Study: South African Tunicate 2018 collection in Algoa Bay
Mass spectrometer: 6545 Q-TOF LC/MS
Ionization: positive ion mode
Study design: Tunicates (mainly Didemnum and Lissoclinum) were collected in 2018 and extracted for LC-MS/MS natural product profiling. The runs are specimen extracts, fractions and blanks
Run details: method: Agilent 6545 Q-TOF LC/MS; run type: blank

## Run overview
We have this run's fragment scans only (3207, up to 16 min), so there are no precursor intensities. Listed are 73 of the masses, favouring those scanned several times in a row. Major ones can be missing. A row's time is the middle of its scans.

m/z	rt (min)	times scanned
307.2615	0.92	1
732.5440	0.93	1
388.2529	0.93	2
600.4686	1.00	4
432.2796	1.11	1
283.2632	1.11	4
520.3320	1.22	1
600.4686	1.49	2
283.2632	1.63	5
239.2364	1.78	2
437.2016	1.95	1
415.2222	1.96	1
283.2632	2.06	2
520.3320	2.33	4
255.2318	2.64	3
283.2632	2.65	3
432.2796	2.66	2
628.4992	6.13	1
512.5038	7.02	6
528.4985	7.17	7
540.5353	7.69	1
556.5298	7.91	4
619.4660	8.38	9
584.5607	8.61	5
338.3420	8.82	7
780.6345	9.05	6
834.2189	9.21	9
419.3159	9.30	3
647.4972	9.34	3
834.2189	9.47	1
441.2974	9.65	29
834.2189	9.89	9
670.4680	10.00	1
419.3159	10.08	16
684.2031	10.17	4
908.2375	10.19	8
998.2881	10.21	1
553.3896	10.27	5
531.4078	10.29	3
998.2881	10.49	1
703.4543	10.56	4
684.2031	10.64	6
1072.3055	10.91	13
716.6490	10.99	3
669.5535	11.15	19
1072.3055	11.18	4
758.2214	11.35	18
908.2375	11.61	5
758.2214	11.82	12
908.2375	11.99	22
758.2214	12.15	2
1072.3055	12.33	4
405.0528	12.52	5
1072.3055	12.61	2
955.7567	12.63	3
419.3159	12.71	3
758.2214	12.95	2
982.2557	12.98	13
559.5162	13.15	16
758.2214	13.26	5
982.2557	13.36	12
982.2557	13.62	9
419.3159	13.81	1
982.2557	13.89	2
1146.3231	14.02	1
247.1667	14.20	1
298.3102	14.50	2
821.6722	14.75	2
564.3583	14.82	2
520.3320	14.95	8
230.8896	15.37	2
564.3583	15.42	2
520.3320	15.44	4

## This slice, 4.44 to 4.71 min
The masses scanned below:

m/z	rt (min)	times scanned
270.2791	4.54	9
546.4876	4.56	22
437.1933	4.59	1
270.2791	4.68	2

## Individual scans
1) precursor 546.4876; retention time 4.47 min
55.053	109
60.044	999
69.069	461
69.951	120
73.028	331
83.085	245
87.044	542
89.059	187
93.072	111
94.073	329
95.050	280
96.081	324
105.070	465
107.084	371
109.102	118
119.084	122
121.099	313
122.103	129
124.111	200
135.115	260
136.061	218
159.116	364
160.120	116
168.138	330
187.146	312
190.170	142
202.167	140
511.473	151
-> Best ion formula, uncertain: C35H64NO3+.
Fragment ions:
  511.473 = C35H61NO+•
  168.138 = C10H18NO+
  119.084 = C9H11+
  105.070 = C8H9+
  96.081 = C6H10N+
  95.050 = C6H7O+
  87.044 = C4H7O2+
  83.085 = C6H11+
  73.028 = C3H5O2+
  60.044 = C2H6NO+
  55.053 = C4H7+

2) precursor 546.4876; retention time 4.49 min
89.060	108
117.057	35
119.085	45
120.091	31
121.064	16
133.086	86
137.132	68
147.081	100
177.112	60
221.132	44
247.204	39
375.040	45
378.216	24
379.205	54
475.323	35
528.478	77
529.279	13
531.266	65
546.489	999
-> Best ion formula, uncertain: C35H64NO3+. This scan alone may not settle the call.
Fragment ions:
  546.489 = C35H64NO3+ (precursor)
  528.478 = C35H62NO2+ (loss of H2O)
  247.204 = C17H27O+
  221.132 = C17H17+
  147.081 = C10H11O+
  137.132 = C10H17+
  121.064 = C8H9O+
  119.085 = C9H11+
  117.057 = C8H7N+•

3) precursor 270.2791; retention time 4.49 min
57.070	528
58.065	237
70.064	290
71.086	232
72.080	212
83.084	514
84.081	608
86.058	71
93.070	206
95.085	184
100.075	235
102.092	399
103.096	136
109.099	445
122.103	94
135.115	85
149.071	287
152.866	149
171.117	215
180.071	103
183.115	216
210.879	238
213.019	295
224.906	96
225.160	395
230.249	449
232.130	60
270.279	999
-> Ion C17H36NO+, likely [M+H]+ of C17H35NO; structure open.

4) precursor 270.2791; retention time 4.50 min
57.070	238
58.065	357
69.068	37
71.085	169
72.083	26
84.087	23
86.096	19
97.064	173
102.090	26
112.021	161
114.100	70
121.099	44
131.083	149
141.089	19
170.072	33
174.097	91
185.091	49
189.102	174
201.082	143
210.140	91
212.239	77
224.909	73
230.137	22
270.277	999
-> Best ion formula, uncertain: C17H36NO+.

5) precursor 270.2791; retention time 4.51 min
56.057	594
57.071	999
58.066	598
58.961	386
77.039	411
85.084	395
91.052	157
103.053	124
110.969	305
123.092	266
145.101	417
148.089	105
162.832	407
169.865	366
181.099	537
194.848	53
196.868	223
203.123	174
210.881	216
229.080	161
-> Best ion formula, uncertain: C17H36NO+. This scan alone may not settle the call. Some main peaks are unassigned, so the spectrum may be mixed.

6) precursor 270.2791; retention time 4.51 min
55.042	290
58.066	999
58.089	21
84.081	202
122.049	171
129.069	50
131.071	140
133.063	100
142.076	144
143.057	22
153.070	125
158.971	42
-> Best ion formula, uncertain: C17H36NO+.
Fragment ions:
  84.081 = C5H10N+ (loss of C12H26O)
  58.066 = C3H8N+

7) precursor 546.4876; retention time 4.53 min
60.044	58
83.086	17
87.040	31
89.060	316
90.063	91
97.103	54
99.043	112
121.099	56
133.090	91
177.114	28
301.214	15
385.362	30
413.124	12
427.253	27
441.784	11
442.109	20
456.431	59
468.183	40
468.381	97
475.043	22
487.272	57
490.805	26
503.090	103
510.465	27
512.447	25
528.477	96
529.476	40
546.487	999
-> Best ion formula, uncertain: C35H64NO3+.

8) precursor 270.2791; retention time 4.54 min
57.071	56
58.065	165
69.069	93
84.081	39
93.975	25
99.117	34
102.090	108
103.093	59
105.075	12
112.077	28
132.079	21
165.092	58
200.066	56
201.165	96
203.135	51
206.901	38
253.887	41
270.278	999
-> Best ion formula, uncertain: C17H36NO+.

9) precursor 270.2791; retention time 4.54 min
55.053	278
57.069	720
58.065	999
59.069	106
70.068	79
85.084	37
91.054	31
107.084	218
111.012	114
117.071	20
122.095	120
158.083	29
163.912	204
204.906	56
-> Ion C17H36NO+, likely [M+H]+ of C17H35NO; structure open.
Fragment ions:
  107.084 = C8H11+
  58.065 = C3H8N+
  57.069 = C4H9+
  55.053 = C4H7+

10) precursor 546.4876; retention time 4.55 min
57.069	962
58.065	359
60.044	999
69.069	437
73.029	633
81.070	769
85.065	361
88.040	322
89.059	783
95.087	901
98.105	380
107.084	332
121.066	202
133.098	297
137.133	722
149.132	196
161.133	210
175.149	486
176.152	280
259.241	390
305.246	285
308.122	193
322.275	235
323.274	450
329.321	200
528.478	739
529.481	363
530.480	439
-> Best ion formula, uncertain: C35H64NO3+.
Fragment ions:
  528.478 = C35H62NO2+ (loss of H2O)
  329.321 = C24H41+
  322.275 = C20H36NO2+
  305.246 = C20H33O2+
  259.241 = C19H31+
  161.133 = C12H17+
  149.132 = C11H17+
  137.133 = C10H17+
  121.066 = C8H9O+
  85.065 = C5H9O+
  81.070 = C6H9+
  73.029 = C3H5O2+
  69.069 = C5H9+
  60.044 = C2H6NO+
  58.065 = C3H8N+
  57.069 = C4H9+

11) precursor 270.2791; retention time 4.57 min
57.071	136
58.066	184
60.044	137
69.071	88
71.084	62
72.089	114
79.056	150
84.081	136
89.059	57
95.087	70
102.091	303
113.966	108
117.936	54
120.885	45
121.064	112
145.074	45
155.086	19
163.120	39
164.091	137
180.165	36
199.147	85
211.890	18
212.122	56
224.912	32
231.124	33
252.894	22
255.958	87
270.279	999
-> Ion C17H36NO+, likely [M+H]+ of C17H35NO; structure open.

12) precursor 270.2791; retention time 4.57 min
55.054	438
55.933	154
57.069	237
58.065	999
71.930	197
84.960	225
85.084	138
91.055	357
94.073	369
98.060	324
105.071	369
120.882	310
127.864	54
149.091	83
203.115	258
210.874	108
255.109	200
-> Best ion formula, uncertain: C17H36NO+.

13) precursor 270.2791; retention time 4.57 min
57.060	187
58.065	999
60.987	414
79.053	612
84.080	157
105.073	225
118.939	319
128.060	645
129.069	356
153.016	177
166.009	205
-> Best ion formula, uncertain: C17H36NO+. Some main peaks are unassigned, so the spectrum may be mixed.

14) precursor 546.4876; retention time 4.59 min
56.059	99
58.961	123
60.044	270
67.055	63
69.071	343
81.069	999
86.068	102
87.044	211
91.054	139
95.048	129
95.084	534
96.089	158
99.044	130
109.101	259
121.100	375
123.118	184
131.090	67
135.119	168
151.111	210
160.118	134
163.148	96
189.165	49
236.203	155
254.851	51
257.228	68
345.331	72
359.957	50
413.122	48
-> Best ion formula, uncertain: C35H64NO3+. This scan alone may not settle the call.
Fragment ions:
  163.148 = C12H19+
  151.111 = C10H15O+
  121.100 = C9H13+
  109.101 = C8H13+
  99.044 = C5H7O2+
  91.054 = C7H7+
  87.044 = C4H7O2+
  81.069 = C6H9+
  69.071 = C5H9+
  67.055 = C5H7+
  60.044 = C2H6NO+

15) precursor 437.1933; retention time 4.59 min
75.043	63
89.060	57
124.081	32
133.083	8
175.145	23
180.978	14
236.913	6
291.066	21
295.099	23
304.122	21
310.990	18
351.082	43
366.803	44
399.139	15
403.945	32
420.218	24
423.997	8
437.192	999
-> Best ion formula, uncertain: C24H30NaO6+. This scan alone may not settle the call.

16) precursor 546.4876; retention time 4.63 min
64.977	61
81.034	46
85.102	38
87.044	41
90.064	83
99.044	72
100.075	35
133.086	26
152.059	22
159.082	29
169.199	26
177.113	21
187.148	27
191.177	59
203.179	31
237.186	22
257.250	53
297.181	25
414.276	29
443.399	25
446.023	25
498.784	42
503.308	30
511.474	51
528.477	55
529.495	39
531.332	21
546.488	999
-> Best ion formula, uncertain: C35H64NO3+. This scan alone may not settle the call.

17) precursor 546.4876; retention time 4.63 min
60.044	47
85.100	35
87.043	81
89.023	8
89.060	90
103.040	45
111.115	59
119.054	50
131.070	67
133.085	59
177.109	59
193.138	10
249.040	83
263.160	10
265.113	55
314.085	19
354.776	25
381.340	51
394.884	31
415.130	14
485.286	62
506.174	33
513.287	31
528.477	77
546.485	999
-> Best ion formula, uncertain: C35H64NO3+.

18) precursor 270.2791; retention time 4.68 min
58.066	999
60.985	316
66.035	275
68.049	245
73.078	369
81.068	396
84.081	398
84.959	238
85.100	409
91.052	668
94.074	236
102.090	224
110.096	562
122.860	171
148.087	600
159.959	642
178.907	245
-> Best ion formula, uncertain: C17H36NO+. This scan alone may not settle the call.

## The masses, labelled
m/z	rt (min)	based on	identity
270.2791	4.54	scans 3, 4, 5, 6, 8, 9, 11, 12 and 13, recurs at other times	probably C17H35NO [M+H]+ (perhaps background, or a peak's tail)
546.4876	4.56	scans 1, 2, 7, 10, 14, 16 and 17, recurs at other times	tentatively C35H64NO3+ (perhaps background, or a peak's tail)
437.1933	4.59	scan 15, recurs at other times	tentatively C24H30NaO6+ (perhaps background, or a peak's tail)
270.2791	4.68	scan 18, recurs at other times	tentatively C17H36NO+ (perhaps background, or a peak's tail)